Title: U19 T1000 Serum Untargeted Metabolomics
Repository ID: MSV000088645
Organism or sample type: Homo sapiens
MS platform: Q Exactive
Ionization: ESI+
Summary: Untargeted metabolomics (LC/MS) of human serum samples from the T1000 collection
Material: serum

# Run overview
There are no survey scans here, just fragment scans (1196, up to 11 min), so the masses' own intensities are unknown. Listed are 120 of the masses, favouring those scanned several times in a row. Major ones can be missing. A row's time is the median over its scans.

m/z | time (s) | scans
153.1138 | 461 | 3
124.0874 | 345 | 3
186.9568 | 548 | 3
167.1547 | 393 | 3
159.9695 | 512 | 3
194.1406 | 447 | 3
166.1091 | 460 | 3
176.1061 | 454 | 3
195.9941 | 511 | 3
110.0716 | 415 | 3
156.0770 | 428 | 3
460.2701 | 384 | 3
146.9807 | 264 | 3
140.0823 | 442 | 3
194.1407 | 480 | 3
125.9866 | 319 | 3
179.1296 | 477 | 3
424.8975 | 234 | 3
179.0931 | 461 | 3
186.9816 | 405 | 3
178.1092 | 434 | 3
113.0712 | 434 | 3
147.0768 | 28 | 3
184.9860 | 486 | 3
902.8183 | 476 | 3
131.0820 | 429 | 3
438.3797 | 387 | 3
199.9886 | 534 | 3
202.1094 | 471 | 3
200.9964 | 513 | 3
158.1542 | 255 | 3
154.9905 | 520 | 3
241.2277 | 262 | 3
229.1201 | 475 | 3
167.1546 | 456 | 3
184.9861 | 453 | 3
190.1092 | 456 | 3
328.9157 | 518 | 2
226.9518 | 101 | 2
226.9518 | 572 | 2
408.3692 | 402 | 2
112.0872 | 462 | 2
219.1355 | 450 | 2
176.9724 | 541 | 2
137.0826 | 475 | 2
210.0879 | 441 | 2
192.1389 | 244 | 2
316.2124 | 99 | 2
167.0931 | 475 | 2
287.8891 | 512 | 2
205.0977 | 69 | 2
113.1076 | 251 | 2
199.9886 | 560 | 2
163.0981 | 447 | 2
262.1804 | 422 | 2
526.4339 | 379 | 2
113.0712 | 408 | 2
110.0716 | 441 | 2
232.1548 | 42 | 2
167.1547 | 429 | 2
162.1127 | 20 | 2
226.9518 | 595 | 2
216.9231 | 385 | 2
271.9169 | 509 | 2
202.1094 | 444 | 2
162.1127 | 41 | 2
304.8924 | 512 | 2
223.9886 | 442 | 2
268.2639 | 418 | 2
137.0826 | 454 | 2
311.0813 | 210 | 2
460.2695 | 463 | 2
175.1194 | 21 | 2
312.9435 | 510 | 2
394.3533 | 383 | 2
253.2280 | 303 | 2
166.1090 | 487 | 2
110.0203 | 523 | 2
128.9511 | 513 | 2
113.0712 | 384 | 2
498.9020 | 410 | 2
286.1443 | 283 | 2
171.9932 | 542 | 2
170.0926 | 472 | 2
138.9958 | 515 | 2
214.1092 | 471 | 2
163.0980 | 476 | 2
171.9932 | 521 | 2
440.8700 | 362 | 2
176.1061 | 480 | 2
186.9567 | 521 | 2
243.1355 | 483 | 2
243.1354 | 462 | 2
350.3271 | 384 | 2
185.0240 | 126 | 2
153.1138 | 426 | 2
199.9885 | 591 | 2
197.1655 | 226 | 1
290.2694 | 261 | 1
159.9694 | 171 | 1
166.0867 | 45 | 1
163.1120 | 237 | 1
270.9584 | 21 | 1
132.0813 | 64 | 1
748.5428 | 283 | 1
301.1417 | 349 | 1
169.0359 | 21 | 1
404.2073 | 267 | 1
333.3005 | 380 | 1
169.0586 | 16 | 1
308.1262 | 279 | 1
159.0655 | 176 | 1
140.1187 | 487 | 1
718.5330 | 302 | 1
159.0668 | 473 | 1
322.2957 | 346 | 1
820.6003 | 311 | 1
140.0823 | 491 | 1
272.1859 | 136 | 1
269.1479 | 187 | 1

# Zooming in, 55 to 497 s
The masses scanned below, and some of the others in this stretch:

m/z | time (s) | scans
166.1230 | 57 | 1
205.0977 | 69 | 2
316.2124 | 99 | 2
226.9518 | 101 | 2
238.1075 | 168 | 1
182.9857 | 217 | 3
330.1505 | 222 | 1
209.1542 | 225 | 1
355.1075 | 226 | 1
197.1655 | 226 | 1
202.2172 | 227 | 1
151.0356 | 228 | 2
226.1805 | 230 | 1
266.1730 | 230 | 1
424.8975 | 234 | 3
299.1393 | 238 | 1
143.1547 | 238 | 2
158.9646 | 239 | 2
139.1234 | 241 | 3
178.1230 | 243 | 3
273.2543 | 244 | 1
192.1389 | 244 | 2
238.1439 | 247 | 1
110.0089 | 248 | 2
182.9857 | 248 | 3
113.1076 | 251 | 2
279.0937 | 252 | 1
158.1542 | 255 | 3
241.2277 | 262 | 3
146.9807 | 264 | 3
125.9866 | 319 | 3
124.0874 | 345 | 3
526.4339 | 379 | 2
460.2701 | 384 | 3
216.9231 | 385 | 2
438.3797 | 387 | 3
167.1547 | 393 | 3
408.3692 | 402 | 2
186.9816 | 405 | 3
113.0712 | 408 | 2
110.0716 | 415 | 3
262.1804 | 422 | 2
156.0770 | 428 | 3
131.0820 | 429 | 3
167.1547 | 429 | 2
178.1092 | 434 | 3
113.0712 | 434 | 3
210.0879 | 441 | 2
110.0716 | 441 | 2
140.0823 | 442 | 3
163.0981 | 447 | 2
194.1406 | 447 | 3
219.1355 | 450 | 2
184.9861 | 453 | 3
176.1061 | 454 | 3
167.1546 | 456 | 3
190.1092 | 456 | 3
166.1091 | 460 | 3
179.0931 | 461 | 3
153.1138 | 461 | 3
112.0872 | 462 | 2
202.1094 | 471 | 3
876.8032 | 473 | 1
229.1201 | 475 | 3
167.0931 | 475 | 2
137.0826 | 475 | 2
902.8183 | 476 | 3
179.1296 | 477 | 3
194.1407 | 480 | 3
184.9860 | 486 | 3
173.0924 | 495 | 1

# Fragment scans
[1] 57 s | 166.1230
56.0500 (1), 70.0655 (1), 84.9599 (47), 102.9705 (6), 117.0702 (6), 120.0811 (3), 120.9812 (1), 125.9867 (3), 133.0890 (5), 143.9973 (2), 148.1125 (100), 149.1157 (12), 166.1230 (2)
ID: The ion is C10H16NO+. Class: Benzene and substituted derivatives.
Peak assignments: m/z 117.0702 C9H9+; m/z 148.1125 C10H14N+ (loss of H2O); m/z 166.1230 C10H16NO+ (precursor)

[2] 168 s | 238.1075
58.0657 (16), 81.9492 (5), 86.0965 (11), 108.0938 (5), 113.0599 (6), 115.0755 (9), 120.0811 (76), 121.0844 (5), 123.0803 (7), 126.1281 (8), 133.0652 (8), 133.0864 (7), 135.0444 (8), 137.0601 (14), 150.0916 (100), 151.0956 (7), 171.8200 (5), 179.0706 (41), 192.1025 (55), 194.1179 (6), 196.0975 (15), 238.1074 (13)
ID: C12H15NO4, [M+H]+: N-Acetyl-O-methyltyrosine or an isomer (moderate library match). COc1ccc(CC(NC(C)=O)C(=O)O)cc1.
Peak assignments: m/z 133.0652 C9H9O+ (loss of C3H7NO3); m/z 137.0601 C8H9O2+ (loss of C4H7NO2); m/z 150.0916 C9H12NO+ (loss of C3H4O3); m/z 179.0706 C10H11O3+ (loss of C2H5NO); m/z 192.1025 C11H14NO2+ (loss of CH2O2); m/z 196.0975 C10H14NO3+ (loss of C2H2O); m/z 238.1074 C12H16NO4+ (precursor)

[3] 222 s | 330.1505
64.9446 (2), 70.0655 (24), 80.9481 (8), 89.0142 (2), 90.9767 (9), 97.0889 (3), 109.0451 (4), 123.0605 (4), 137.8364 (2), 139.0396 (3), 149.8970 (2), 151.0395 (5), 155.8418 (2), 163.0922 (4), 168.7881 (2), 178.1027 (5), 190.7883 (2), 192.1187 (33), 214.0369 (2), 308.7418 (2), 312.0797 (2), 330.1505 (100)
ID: [M+H]+ of C19H20FNO3. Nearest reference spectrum Paroxetine, Fc1ccc(C2CCNCC2COc2ccc3c(c2)OCO3)cc1; the fit is partial, so an isomer is as likely. Class: Organoheterocyclic compounds > Piperidines.
Peak assignments: m/z 70.0655 C4H8N+; m/z 109.0451 C7H6F+; m/z 123.0605 C8H8F+; m/z 139.0396 C7H7O3+ (loss of C12H14FN); m/z 151.0395 C8H7O3+ (loss of C11H14FN); m/z 163.0922 C11H12F+ (loss of C8H9NO3); m/z 178.1027 C11H13FN+ (loss of C8H8O3); m/z 192.1187 C12H15FN+ (loss of C7H6O3); m/z 330.1505 C19H21FNO3+ (precursor)

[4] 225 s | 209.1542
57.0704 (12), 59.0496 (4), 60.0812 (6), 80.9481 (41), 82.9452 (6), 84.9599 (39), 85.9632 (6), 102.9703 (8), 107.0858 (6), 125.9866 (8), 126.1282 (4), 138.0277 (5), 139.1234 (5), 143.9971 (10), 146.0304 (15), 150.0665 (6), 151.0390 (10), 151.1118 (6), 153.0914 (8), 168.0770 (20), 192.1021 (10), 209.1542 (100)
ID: Best ion formula, uncertain: C13H21O2+. This scan alone may not settle the call. Some main peaks are unassigned, so the spectrum may be mixed.

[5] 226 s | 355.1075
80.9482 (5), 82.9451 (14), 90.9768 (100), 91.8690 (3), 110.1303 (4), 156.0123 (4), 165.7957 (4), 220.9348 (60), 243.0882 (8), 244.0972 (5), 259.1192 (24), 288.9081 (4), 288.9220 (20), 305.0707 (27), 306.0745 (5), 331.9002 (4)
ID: The ion is C14H19N4O5S+. This scan alone may not settle the call. Some main peaks are unassigned, so the spectrum may be mixed.

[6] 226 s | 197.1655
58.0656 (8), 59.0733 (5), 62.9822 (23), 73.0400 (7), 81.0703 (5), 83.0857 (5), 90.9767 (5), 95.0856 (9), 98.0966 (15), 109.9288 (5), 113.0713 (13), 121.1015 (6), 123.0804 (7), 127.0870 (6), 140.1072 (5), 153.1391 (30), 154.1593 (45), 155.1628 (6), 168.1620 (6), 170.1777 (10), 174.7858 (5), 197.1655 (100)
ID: Best ion formula, uncertain: C11H21N2O+.
Structure candidates for C11H20N2O [M+H]+, most likely first: 15% CC(C)=CCCC(C)=CCNC(N)=O (in silico); 85% none of these
Peak assignments: m/z 58.0656 C3H8N+ (loss of C8H13NO); m/z 73.0400 C2H5N2O+ (loss of C9H16); m/z 81.0703 C6H9+ (loss of C5H12N2O); m/z 83.0857 C6H11+ (loss of C5H10N2O); m/z 95.0856 C7H11+ (loss of C4H10N2O); m/z 98.0966 C6H12N+ (loss of C5H9NO); m/z 113.0713 C5H9N2O+ (loss of C6H12); m/z 121.1015 C9H13+ (loss of C2H8N2O); m/z 123.0804 C8H11O+ (loss of C3H10N2); m/z 127.0870 C6H11N2O+ (loss of C5H10); m/z 140.1072 C8H14NO+ (loss of C3H7N); m/z 153.1391 C9H17N2+ (loss of C2H4O); m/z 154.1593 C10H20N+ (loss of HNCO); m/z 197.1655 C11H21N2O+ (precursor)

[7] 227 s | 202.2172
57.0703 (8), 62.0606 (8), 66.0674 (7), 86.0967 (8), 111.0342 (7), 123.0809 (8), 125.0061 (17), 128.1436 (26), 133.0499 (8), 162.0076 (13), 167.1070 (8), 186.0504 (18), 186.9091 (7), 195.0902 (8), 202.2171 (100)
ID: Best ion formula, uncertain: C12H28NO+.

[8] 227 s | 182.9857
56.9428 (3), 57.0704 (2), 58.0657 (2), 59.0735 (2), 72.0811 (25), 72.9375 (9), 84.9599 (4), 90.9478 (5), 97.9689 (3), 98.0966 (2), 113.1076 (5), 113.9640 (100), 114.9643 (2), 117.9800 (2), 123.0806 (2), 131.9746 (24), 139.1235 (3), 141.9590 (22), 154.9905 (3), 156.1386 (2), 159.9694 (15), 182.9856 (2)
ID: Reads as iron adduct ion (FeC5H7N2O2+).

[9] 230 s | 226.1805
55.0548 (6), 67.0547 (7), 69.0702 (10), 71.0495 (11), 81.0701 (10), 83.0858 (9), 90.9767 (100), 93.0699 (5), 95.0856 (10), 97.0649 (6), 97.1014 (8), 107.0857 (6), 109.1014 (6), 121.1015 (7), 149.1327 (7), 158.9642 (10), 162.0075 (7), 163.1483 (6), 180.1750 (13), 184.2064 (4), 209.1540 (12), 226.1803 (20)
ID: Best ion formula, uncertain: C13H24NO2+. Some main peaks are unassigned, so the spectrum may be mixed.

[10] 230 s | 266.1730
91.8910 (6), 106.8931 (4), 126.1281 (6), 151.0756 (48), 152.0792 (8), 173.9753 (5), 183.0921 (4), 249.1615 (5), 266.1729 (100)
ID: The ion is C13H25NNaO3+. This ion alone may not settle the call.

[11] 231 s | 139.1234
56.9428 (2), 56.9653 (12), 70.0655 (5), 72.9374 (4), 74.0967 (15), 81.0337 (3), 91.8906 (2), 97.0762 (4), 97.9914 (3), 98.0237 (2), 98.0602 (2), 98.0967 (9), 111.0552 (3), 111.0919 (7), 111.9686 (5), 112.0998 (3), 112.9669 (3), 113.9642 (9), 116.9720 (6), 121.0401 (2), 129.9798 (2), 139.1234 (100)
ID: Best ion formula, uncertain: C8H15N2+. This spectrum alone may not be enough to confirm it.

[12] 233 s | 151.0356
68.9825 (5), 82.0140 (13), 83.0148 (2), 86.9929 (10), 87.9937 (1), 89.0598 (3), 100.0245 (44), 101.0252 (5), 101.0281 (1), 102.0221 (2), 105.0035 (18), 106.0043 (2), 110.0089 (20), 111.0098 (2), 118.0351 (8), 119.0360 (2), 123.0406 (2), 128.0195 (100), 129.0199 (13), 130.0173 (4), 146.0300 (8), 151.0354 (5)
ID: Reads as magnesium adduct ion (MgC5H7N2O2+).

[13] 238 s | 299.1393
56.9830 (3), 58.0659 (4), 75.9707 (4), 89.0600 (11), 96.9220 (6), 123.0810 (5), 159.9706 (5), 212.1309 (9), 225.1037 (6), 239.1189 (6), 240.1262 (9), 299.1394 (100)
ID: Best ion formula, uncertain: C17H19N2O3+.
Structure candidates, most likely first: 12% CC(=O)ON=C1COc2ccc3cc([N+](C)(C)C)ccc3c21 as [M]+; 4% Cc1cnc(-c2ccc(CCC(=O)O)c3c2COC3)nc1C as [M+H]+; 84% none of these
Peak assignments: m/z 58.0659 C3H8N+; m/z 123.0810 C8H11O+ (loss of C9H8N2O2); m/z 212.1309 C14H16N2+•; m/z 225.1037 C14H13N2O+ (loss of C3H6O2); m/z 239.1189 C15H15N2O+ (loss of C2H4O2); m/z 240.1262 C15H16N2O+•; m/z 299.1394 C17H19N2O3+ (precursor)

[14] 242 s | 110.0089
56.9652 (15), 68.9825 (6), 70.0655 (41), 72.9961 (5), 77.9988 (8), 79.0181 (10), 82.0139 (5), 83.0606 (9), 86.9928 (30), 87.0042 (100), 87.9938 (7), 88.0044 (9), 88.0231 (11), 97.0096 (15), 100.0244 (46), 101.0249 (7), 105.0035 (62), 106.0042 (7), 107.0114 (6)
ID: Reads as magnesium adduct ion (MgC3H4NO2+).

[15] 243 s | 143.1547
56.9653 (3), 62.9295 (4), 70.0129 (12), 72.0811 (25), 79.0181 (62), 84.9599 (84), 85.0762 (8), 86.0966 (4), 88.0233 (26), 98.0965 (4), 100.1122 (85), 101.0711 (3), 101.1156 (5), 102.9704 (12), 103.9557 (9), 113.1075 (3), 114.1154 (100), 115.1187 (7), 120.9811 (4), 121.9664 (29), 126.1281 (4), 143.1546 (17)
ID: Ion C8H19N2+, likely [M+H]+ of C8H18N2; structure open.

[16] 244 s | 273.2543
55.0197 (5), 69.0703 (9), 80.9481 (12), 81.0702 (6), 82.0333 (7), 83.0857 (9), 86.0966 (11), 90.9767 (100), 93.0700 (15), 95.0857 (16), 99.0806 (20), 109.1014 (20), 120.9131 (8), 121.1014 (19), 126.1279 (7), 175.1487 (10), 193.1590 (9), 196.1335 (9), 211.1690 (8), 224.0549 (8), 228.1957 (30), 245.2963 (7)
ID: Mass differences fit C2H7N to 228.1957. Small ions: 126.1279 C8H16N+, 109.1014 C8H13+, 99.0806 C6H11O+, 95.0857 C7H11+, 86.0966 C5H12N+, 83.0857 C6H11+, 81.0702 C6H9+, 69.0703 C5H9+.

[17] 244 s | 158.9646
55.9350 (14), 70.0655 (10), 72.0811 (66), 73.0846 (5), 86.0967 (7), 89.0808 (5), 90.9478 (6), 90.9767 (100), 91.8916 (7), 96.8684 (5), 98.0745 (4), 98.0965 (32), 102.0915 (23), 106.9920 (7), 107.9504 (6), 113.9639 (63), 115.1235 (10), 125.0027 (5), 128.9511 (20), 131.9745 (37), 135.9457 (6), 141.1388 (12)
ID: Likely salt cluster ion. This scan alone may not settle the call.

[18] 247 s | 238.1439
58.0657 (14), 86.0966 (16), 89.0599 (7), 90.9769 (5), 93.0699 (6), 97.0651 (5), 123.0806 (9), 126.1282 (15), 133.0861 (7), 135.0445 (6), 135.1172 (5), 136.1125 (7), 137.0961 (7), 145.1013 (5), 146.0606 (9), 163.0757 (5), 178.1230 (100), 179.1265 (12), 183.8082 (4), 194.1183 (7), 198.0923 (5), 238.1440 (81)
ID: The ion is C13H20NO3+. This scan alone may not settle the call.
Peak assignments: m/z 58.0657 C3H8N+ (loss of C10H12O3); m/z 86.0966 C5H12N+ (loss of C8H8O3); m/z 93.0699 C7H9+ (loss of C6H11NO3); m/z 97.0651 C6H9O+ (loss of C7H11NO2); m/z 123.0806 C8H11O+ (loss of C5H9NO2); m/z 126.1282 C8H16N+ (loss of C5H4O3); m/z 135.0445 C8H7O2+ (loss of C5H13NO); m/z 135.1172 C10H15+ (loss of C3H5NO3); m/z 136.1125 C9H14N+ (loss of C4H6O3); m/z 137.0961 C9H13O+ (loss of C4H7NO2); m/z 145.1013 C11H13+ (loss of C2H7NO3); m/z 163.0757 C10H11O2+ (loss of C3H9NO); m/z 178.1230 C11H16NO+ (loss of C2H4O2); m/z 194.1183 C11H16NO2+ (loss of C2H4O); m/z 238.1440 C13H20NO3+ (precursor)

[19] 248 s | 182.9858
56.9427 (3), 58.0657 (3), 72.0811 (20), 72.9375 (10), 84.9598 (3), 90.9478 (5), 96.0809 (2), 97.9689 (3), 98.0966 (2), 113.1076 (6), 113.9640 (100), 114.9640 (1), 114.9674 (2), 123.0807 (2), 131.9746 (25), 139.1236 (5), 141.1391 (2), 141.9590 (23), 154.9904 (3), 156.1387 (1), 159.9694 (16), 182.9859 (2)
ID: Likely inorganic or metal-containing ion.

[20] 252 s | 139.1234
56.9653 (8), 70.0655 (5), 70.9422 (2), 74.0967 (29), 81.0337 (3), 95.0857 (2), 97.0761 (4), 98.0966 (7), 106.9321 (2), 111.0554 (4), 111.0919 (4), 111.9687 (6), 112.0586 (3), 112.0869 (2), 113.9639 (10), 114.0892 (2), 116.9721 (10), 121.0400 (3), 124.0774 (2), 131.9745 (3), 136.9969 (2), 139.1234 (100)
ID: Best ion formula, uncertain: C8H15N2+. This scan alone may not settle the call.
Peak assignments: m/z 70.0655 C4H8N+ (loss of C4H7N); m/z 74.0967 C4H12N+ (loss of C4H3N); m/z 95.0857 C7H11+ (loss of CH4N2); m/z 97.0761 C5H9N2+ (loss of C3H6); m/z 98.0966 C6H12N+ (loss of C2H3N); m/z 111.0919 C6H11N2+ (loss of C2H4); m/z 139.1234 C8H15N2+ (precursor)

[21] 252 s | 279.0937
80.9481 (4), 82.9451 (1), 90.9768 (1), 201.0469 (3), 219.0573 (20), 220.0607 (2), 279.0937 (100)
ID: Best ion formula, uncertain: C18H16OP+.

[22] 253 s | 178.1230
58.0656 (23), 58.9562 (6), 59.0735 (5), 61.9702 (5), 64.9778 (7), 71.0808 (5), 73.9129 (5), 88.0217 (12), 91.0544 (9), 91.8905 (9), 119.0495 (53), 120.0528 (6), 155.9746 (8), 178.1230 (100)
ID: The ion is C11H16NO+. This scan alone may not settle the call.
Structure candidates for C11H16NO [M]+, most likely first: 26% (2-formylphenyl)methyl-trimethylazanium, C[N+](C)(C)Cc1ccccc1C=O; 16% trimethyl(phenacyl)azanium, C[N+](C)(C)CC(=O)c1ccccc1; 8% (3-formylphenyl)methyl-trimethylazanium, C[N+](C)(C)Cc1cccc(C=O)c1; 5% (4-formylphenyl)methyl-trimethylazanium, C[N+](C)(C)Cc1ccc(C=O)cc1; 45% none of these
Peak assignments: m/z 58.0656 C3H8N+ (loss of C8H8O); m/z 91.0544 C7H7+ (loss of C4H9NO); m/z 119.0495 C8H7O+ (loss of C3H9N); m/z 178.1230 C11H16NO+ (precursor)

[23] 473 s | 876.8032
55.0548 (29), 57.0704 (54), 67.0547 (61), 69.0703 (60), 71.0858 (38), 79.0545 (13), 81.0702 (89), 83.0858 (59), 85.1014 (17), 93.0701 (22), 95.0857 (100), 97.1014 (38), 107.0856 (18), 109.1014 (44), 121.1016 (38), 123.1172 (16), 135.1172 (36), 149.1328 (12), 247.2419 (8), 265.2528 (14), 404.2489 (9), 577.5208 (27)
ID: Best ion formula, uncertain: C55H106NO6+.
Peak assignments: m/z 55.0548 C4H7+; m/z 57.0704 C4H9+; m/z 67.0547 C5H7+; m/z 69.0703 C5H9+; m/z 71.0858 C5H11+; m/z 79.0545 C6H7+; m/z 81.0702 C6H9+; m/z 83.0858 C6H11+; m/z 85.1014 C6H13+; m/z 93.0701 C7H9+; m/z 95.0857 C7H11+; m/z 97.1014 C7H13+; m/z 107.0856 C8H11+; m/z 109.1014 C8H13+; m/z 121.1016 C9H13+; m/z 123.1172 C9H15+; m/z 135.1172 C10H15+; m/z 149.1328 C11H17+; m/z 247.2419 C18H31+; m/z 265.2528 C18H33O+; m/z 577.5208 C37H69O4+

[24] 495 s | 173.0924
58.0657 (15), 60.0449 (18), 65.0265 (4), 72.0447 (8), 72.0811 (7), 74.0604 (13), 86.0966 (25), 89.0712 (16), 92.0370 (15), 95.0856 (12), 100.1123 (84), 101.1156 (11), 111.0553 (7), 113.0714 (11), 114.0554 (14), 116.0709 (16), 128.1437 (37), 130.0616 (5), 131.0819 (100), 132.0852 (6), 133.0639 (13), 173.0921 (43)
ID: The ion is C7H13N2O3+.
Peak assignments: m/z 58.0657 C3H8N+ (loss of C4H5NO3); m/z 60.0449 C2H6NO+ (loss of C5H7NO2); m/z 72.0447 C3H6NO+ (loss of C4H7NO2); m/z 72.0811 C4H10N+ (loss of C3H3NO3); m/z 74.0604 C3H8NO+ (loss of C4H5NO2); m/z 86.0966 C5H12N+ (loss of C2HNO3); m/z 89.0712 C3H9N2O+ (loss of C4H4O2); m/z 92.0370 C5H4N2+•; m/z 111.0553 C5H7N2O+ (loss of C2H6O2); m/z 113.0714 C5H9N2O+ (loss of C2H4O2); m/z 114.0554 C5H8NO2+ (loss of C2H5NO); m/z 116.0709 C5H10NO2+ (loss of C2H3NO); m/z 131.0819 C5H11N2O2+ (loss of C2H2O); m/z 173.0921 C7H13N2O3+ (precursor)

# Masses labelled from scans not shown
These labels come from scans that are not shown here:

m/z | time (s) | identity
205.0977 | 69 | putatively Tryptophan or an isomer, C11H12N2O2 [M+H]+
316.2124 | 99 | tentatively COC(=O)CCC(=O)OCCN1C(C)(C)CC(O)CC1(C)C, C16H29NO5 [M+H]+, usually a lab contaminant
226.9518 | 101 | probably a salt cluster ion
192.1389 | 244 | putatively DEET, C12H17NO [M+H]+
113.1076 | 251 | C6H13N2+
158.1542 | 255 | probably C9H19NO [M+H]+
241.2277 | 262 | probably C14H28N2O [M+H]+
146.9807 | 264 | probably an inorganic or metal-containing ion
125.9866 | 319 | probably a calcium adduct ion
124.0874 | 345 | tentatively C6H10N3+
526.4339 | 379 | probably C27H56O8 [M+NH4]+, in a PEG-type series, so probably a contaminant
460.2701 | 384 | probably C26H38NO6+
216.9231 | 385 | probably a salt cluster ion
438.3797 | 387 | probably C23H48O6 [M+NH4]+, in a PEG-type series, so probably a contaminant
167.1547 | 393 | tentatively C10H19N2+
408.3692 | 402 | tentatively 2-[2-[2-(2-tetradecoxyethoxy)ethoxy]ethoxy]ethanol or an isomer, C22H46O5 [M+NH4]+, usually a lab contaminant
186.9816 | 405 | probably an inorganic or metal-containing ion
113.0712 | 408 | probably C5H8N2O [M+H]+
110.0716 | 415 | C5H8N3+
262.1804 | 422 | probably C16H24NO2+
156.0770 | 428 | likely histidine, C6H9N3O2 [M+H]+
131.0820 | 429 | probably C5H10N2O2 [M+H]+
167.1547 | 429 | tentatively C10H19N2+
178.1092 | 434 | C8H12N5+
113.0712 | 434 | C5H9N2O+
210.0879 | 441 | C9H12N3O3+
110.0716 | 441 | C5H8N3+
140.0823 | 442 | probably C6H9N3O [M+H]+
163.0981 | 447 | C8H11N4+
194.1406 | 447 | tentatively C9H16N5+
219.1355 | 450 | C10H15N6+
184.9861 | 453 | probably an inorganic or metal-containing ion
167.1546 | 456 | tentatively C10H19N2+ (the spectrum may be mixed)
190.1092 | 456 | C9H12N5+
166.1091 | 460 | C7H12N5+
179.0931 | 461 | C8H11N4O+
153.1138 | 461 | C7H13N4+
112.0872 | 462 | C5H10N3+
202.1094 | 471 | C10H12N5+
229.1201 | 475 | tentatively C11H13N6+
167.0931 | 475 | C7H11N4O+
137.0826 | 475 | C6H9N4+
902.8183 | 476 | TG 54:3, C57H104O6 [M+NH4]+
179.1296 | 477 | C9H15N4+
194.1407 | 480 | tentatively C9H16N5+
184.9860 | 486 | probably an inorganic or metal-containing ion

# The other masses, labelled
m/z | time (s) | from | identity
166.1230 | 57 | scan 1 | C10H16NO+
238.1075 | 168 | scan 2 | tentatively N-Acetyl-O-methyltyrosine or an isomer, C12H15NO4 [M+H]+
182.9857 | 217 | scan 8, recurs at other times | probably an iron adduct ion (perhaps background, or a peak's tail)
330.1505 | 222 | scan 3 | tentatively Paroxetine or an isomer, C19H20FNO3 [M+H]+
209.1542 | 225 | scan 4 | tentatively C13H21O2+ (the spectrum may be mixed)
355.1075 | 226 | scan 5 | probably C14H19N4O5S+ (the spectrum may be mixed)
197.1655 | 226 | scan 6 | tentatively C11H21N2O+
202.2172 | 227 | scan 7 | tentatively C12H28NO+
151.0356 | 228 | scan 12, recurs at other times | probably a magnesium adduct ion (perhaps background, or a peak's tail)
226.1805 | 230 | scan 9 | tentatively C13H24NO2+ (the spectrum may be mixed)
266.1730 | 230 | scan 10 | probably C13H25NNaO3+
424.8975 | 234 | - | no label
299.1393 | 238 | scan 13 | tentatively C17H19N2O3+
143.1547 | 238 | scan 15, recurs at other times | probably C8H18N2 [M+H]+ (perhaps background, or a peak's tail)
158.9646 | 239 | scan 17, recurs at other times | probably a salt cluster ion (perhaps background, or a peak's tail)
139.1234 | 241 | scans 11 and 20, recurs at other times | tentatively C8H15N2+ (perhaps background, or a peak's tail)
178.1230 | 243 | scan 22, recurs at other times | probably C11H16NO+ (perhaps background, or a peak's tail)
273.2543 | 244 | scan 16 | no label
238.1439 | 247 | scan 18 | probably C13H20NO3+
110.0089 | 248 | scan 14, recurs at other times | probably a magnesium adduct ion (perhaps background, or a peak's tail)
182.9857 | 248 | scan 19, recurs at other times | probably an inorganic or metal-containing ion (perhaps background, or a peak's tail)
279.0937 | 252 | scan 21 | tentatively C18H16OP+
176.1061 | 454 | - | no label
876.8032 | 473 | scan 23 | tentatively C55H106NO6+
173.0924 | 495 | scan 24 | C7H13N2O3+